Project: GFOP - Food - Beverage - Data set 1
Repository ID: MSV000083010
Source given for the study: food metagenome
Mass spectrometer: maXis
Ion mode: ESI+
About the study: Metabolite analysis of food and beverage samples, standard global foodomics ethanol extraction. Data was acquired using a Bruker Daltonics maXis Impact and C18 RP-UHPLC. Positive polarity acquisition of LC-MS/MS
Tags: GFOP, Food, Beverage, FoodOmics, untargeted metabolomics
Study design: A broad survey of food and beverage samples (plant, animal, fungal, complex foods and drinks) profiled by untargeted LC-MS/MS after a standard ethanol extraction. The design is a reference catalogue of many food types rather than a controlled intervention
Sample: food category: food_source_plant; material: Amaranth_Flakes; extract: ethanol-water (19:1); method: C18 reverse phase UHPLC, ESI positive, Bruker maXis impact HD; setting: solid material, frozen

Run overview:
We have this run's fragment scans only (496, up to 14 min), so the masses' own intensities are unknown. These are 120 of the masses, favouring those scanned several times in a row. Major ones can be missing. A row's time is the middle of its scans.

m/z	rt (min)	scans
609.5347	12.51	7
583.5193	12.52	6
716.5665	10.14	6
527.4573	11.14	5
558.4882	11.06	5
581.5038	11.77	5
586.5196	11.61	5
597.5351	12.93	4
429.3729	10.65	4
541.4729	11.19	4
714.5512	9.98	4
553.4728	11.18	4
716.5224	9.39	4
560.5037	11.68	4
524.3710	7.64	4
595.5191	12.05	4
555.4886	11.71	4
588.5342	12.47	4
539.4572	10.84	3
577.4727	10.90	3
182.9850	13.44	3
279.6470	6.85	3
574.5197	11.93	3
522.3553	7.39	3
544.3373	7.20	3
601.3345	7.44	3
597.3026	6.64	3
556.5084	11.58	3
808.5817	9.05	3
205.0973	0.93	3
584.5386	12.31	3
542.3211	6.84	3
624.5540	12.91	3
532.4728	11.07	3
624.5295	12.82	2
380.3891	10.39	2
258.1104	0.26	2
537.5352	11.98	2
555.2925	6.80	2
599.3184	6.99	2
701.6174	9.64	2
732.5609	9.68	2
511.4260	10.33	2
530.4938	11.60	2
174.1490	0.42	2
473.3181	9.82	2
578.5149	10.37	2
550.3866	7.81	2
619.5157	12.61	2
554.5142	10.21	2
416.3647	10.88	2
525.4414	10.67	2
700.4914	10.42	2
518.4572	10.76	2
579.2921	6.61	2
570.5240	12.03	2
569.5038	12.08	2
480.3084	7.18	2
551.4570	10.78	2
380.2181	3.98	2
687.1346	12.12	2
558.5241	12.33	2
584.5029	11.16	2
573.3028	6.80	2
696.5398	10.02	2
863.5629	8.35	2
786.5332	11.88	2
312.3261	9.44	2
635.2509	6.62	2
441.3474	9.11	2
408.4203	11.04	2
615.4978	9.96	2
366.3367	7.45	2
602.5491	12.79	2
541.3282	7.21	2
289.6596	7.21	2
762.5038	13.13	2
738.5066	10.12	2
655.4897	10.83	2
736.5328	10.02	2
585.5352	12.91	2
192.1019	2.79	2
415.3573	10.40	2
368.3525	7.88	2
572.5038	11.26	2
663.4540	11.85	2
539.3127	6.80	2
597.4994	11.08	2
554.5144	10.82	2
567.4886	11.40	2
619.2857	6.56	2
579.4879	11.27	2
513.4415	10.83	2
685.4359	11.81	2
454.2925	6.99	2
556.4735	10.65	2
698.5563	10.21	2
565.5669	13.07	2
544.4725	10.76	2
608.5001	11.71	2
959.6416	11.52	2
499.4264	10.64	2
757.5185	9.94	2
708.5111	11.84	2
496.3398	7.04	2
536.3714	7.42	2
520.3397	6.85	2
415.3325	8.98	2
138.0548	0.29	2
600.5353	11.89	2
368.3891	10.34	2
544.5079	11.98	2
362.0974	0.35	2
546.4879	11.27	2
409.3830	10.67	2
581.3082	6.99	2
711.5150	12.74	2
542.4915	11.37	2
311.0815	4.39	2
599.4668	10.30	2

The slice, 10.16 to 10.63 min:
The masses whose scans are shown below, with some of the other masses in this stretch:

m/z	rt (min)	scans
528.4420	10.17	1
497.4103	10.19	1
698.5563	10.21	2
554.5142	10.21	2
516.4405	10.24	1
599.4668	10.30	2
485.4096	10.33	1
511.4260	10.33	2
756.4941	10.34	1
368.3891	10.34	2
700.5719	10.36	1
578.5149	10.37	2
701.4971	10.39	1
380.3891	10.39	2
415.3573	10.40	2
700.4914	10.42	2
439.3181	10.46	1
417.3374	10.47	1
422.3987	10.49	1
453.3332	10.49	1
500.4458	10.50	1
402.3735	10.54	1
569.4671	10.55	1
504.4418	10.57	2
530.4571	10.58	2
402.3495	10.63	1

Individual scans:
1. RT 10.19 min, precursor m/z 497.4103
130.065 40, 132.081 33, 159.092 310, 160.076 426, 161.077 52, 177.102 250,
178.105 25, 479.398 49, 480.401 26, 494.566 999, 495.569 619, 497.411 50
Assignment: Ion C32H53N2O2+, likely [M+H]+ of C32H52N2O2; structure open. Some main peaks are unassigned, so the spectrum may be mixed.

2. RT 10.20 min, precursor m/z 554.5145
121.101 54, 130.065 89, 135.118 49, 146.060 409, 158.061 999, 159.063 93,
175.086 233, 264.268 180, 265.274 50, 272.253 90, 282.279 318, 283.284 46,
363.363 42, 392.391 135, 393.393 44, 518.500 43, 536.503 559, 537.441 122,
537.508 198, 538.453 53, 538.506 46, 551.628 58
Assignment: Ion formula C34H68NO4+; adduct and structure open.

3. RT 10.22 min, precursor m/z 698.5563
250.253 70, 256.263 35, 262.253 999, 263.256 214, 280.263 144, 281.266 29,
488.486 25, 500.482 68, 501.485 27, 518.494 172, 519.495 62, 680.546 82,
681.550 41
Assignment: Ion C40H76NO8+, likely [M+H]+ of C40H75NO8; structure open. Estimated probability 0.99. Likely class: Sphingolipids.
Peak formulas, by exact mass:
  250.253 = C17H32N+
  262.253 = C18H32N+
  280.263 = C18H34NO+
  500.482 = C34H62NO+
  518.494 = C34H64NO2+
  680.546 = C40H74NO7+ (H2O lost)

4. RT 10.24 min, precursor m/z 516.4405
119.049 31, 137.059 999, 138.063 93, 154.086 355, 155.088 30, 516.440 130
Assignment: Ion formula C33H58NO3+; adduct and structure open. Estimated probability 1.00. Likely class: Phenols.
Peak formulas, by exact mass:
  137.059 = C8H9O2+
  154.086 = C8H12NO2+
  516.440 = C33H58NO3+ precursor

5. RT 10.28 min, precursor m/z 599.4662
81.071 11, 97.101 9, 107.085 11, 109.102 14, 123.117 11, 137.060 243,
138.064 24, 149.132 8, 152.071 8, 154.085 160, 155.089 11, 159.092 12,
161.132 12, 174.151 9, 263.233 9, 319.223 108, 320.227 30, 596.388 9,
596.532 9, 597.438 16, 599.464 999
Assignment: Tentative composition C36H64NaO5+. A better scan would help confirm this. Estimated probability 0.73.
Peak formulas, by exact mass:
  81.071 = C6H9+
  107.085 = C8H11+
  123.117 = C9H15+
  137.060 = C8H9O2+
  161.132 = C12H17+
  319.223 = C18H32NaO3+
  599.464 = C36H64NaO5+ precursor

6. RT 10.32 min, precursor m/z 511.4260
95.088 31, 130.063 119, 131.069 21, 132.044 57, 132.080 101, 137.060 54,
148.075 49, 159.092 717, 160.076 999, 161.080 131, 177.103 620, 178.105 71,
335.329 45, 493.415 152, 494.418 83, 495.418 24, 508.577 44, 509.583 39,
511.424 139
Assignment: Ion C33H55N2O2+, likely [M+H]+ of C33H54N2O2; structure open. Estimated probability 0.96. Likely class: Indoles and derivatives.
Peak formulas, by exact mass:
  132.044 = C8H6NO+
  132.080 = C9H10N+
  137.060 = C8H9O2+
  148.075 = C9H10NO+
  159.092 = C10H11N2+
  160.076 = C10H10NO+
  177.103 = C10H13N2O+
  335.329 = C23H43O+
  493.415 = C33H53N2O+ (H2O lost)
  511.424 = C33H55N2O2+ precursor

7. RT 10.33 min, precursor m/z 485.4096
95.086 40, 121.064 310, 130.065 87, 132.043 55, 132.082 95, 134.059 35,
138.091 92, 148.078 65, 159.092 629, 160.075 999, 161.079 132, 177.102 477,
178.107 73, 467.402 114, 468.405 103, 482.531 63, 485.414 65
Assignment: [M+H]+ of C31H52N2O2; probably N-[2-(5-hydroxy-1H-indol-3-yl)ethyl]henicosanamide, CCCCCCCCCCCCCCCCCCCCC(=O)NCCc1c[nH]c2ccc(O)cc12 or a near isomer. Estimated probability 0.75. Likely class: Indoles and derivatives.
Peak formulas, by exact mass:
  95.086 = C7H11+
  121.064 = C8H9O+
  130.065 = C9H8N+
  138.091 = C8H12NO+
  159.092 = C10H11N2+
  160.075 = C10H10NO+
  177.102 = C10H13N2O+
  468.405 = C31H52N2O+•
  485.414 = C31H53N2O2+ precursor

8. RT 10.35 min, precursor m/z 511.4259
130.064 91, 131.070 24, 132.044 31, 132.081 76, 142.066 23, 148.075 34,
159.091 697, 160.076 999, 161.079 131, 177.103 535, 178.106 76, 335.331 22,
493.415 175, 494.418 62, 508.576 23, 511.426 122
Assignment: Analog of FA 24:1 amide of serotonin; mass difference -14.0157, -CH2. That gives C33H54N2O2 ([M+H]+). Likely change: one CH2 fewer (demethylated form or lower homolog).
Peak formulas, by exact mass:
  130.064 = C9H8N+
  132.044 = C8H6NO+
  132.081 = C9H10N+
  142.066 = C10H8N+
  148.075 = C9H10NO+
  159.091 = C10H11N2+
  160.076 = C10H10NO+
  177.103 = C10H13N2O+
  335.331 = C23H43O+
  493.415 = C33H53N2O+ (H2O lost)
  511.426 = C33H55N2O2+ precursor

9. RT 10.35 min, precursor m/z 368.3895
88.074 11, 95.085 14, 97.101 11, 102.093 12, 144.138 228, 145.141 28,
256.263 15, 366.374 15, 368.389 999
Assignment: Ion C24H50NO+, likely [M+H]+ of C24H49NO; structure open. Estimated probability 0.98.
Chance of each structure for C24H49NO [M+H]+:
  N-hexadecyloctanamide, CCCCCCCCCCCCCCCCNC(=O)CCCCCCC, p=0.45
  not listed, p=0.55
Peak formulas, by exact mass:
  95.085 = C7H11+
  97.101 = C7H13+
  144.138 = C8H18NO+
  256.263 = C16H34NO+
  368.389 = C24H50NO+ precursor

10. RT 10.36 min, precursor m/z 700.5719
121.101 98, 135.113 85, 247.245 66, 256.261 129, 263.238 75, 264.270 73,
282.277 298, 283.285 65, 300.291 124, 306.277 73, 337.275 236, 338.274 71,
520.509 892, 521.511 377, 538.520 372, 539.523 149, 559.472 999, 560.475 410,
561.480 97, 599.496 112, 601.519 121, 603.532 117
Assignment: Ion formula C40H78NO8+; adduct and structure open.

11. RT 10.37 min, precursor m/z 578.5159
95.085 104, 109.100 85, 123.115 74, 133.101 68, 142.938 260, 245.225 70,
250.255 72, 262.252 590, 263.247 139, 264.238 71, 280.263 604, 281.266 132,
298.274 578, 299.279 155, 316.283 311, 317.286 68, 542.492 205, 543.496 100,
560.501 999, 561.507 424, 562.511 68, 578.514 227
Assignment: Ion formula C36H68NO4+; adduct and structure open. Estimated probability 1.00.
Peak formulas, by exact mass:
  95.085 = C7H11+
  109.100 = C8H13+
  133.101 = C10H13+
  262.252 = C18H32N+
  280.263 = C18H34NO+
  298.274 = C18H36NO2+
  316.283 = C18H38NO3+
  542.492 = C36H64NO2+ (2 H2O lost)
  560.501 = C36H66NO3+ (H2O lost)
  578.514 = C36H68NO4+ precursor

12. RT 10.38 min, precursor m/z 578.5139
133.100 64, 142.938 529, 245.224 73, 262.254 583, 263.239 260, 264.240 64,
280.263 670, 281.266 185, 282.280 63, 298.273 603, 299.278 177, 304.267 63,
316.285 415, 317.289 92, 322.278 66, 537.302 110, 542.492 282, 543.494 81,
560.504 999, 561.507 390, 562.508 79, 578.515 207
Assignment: Ion formula C36H68NO4+; adduct and structure open. Estimated probability 1.00.
Peak formulas, by exact mass:
  133.100 = C10H13+
  262.254 = C18H32N+
  280.263 = C18H34NO+
  282.280 = C18H36NO+
  298.273 = C18H36NO2+
  316.285 = C18H38NO3+
  542.492 = C36H64NO2+ (2 H2O lost)
  560.504 = C36H66NO3+ (H2O lost)
  578.515 = C36H68NO4+ precursor

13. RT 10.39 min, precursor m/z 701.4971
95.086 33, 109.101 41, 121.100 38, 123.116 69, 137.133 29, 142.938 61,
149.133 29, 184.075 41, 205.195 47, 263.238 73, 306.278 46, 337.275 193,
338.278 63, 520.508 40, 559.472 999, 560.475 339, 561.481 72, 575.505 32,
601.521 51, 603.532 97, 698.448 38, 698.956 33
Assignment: Tentative composition C38H71NO8P+.

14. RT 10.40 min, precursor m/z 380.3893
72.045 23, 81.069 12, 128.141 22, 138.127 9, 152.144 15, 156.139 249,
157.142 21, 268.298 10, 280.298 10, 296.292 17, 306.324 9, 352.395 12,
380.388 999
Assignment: Ion formula C25H50NO+; adduct and structure open. A better scan would help confirm this. Estimated probability 0.95.
Peak formulas, by exact mass:
  72.045 = C3H6NO+
  81.069 = C6H9+
  152.144 = C10H18N+
  156.139 = C9H18NO+
  380.388 = C25H50NO+ precursor

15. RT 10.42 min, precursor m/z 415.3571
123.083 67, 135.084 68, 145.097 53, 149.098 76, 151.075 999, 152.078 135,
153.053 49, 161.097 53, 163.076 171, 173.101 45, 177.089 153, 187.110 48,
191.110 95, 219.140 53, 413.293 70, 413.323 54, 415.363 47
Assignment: Tentative composition C28H47O2+. Estimated probability 0.86. Likely class: Prenol lipids. A better scan would help confirm this.
Chance of each structure for C28H46O2 [M+H]+:
  CC(C)=CCCC(C)CCCC(C)CCCC1(C)CCc2cc(O)c(C)c(C)c2O1, p=0.23
  CC(C)=CCCC(C)CCCC(C)CCCC1(C)CCc2c(C)c(O)cc(C)c2O1, p=0.11
  not listed, p=0.66
Peak formulas, by exact mass:
  151.075 = C9H11O2+
  163.076 = C10H11O2+

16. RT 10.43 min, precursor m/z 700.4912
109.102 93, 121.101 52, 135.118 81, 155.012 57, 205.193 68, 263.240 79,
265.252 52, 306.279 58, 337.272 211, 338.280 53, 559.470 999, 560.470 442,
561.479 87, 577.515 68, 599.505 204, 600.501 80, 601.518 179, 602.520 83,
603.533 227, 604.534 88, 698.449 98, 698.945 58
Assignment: Level 3: PE 33:3 | C38H70NO8P | [M+H]+.
Peak formulas, by exact mass:
  109.102 = C8H13+
  121.101 = C9H13+
  135.118 = C10H15+
  265.252 = C18H33O+
  306.279 = C20H36NO+
  337.272 = C21H37O3+
  338.280 = C17H41NO3P+
  559.470 = C36H63O4+

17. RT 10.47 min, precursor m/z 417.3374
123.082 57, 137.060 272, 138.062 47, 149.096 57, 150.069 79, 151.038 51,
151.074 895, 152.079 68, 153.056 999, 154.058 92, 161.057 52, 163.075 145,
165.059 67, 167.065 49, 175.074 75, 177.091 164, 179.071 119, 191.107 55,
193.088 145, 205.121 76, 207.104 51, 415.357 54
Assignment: Low-mass fragments fit 149.096 C10H13O+, 137.060 C8H9O2+.

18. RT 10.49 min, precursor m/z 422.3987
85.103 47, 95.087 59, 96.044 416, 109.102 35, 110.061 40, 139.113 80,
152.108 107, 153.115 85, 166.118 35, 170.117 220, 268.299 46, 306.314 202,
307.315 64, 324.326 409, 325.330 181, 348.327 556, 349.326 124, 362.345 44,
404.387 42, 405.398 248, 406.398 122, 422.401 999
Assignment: Tentative composition C27H52NO2+. Estimated probability 0.65.
Peak formulas, by exact mass:
  96.044 = C5H6NO+
  170.117 = C9H16NO2+
  268.299 = C18H38N+
  306.314 = C21H40N+
  324.326 = C21H42NO+ (C6H10O lost)
  348.327 = C23H42NO+ (C4H10O lost)
  404.387 = C27H50NO+ (H2O lost)
  422.401 = C27H52NO2+ precursor

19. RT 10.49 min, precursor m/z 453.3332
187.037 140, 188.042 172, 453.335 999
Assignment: Tentative composition C28H46NaO3+. Another ion of the same compound would help confirm this.

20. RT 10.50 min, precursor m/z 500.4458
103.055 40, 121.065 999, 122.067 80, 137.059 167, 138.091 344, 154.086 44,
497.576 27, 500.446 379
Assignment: Ion formula C33H58NO2+; adduct and structure open. Estimated probability 1.00. Likely class: Phenols.
Peak formulas, by exact mass:
  121.065 = C8H9O+
  137.059 = C8H9O2+
  138.091 = C8H12NO+
  154.086 = C8H12NO2+
  500.446 = C33H58NO2+ precursor

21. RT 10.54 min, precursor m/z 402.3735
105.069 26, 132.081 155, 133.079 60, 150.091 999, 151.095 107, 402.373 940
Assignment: Ion C27H48NO+, likely [M+H]+ of C27H47NO; structure open. Estimated probability 0.78.
Chance of each structure for C27H47NO [M+H]+:
  N-octadecyl-3-phenylpropanamide, CCCCCCCCCCCCCCCCCCNC(=O)CCc1ccccc1, p=0.18
  CCCCCCCCCCCCCCCCCCNC(=O)c1ccc(CC)cc1 (in silico), p=0.11
  not listed, p=0.71
Peak formulas, by exact mass:
  132.081 = C9H10N+
  150.091 = C9H12NO+
  402.373 = C27H48NO+ precursor

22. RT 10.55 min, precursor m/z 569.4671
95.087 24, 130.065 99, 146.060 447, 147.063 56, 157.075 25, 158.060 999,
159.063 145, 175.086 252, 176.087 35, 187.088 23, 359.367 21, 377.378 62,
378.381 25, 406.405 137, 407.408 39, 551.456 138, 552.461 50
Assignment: Tentative composition C36H61N2O3+. Estimated probability 0.80.
Peak formulas, by exact mass:
  130.065 = C9H8N+
  146.060 = C9H8NO+
  158.060 = C10H8NO+
  175.086 = C10H11N2O+
  377.378 = C26H49O+
  406.405 = C27H52NO+
  551.456 = C36H59N2O2+ (H2O lost)

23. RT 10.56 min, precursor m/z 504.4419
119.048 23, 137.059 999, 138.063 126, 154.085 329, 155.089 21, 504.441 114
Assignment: Ion formula C32H58NO3+; adduct and structure open. Estimated probability 1.00. Likely class: Phenols.
Peak formulas, by exact mass:
  137.059 = C8H9O2+
  154.085 = C8H12NO2+
  504.441 = C32H58NO3+ precursor

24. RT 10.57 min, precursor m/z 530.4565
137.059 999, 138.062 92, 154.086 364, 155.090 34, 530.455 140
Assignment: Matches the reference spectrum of FA 26:1 amide of dopamine: C34H59NO3, ion [M+H]+. The chain is known only by its carbons and double bonds. Class: N-acyl amide.
Peak formulas, by exact mass:
  137.059 = C8H9O2+
  154.086 = C8H12NO2+
  530.455 = C34H60NO3+ precursor

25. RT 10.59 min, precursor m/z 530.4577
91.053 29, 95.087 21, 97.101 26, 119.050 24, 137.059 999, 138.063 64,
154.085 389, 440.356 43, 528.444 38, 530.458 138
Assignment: [M+H]+ of FA 26:1 amide of dopamine, C34H59NO3; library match, given at the level the spectrum supports. The chain is known only by its carbons and double bonds. Belongs to N-acyl amide.
Peak formulas, by exact mass:
  91.053 = C7H7+
  119.050 = C8H7O+
  137.059 = C8H9O2+
  154.085 = C8H12NO2+
  530.458 = C34H60NO3+ precursor

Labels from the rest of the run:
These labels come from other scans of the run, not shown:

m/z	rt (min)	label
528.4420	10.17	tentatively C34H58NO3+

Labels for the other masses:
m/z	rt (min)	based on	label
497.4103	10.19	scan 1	probably C32H52N2O2 [M+H]+ (the spectrum may be mixed)
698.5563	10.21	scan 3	probably C40H75NO8 [M+H]+
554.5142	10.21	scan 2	probably C34H68NO4+
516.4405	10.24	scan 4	C33H58NO3+
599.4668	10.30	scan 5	tentatively C36H64NaO5+
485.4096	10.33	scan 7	likely N-[2-(5-hydroxy-1H-indol-3-yl)ethyl]henicosanamide or an isomer, C31H52N2O2 [M+H]+
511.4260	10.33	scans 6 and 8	probably C33H54N2O2 [M+H]+
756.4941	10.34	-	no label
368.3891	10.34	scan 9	probably C24H49NO [M+H]+
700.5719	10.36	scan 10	probably C40H78NO8+
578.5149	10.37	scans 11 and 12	C36H68NO4+
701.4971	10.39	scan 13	perhaps an isotope peak of C38H71NO8P+
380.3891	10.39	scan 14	probably C25H50NO+
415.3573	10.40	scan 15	tentatively C28H47O2+
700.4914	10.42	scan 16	PE 33:3, C38H70NO8P [M+H]+
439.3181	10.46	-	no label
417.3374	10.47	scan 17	no label
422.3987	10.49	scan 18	tentatively C27H52NO2+
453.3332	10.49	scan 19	tentatively C28H46NaO3+
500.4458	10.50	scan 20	C33H58NO2+
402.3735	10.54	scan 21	probably C27H47NO [M+H]+
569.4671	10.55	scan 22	tentatively C36H61N2O3+
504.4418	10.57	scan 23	C32H58NO3+
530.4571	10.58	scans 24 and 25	putatively FA 26:1 amide of dopamine, C34H59NO3 [M+H]+
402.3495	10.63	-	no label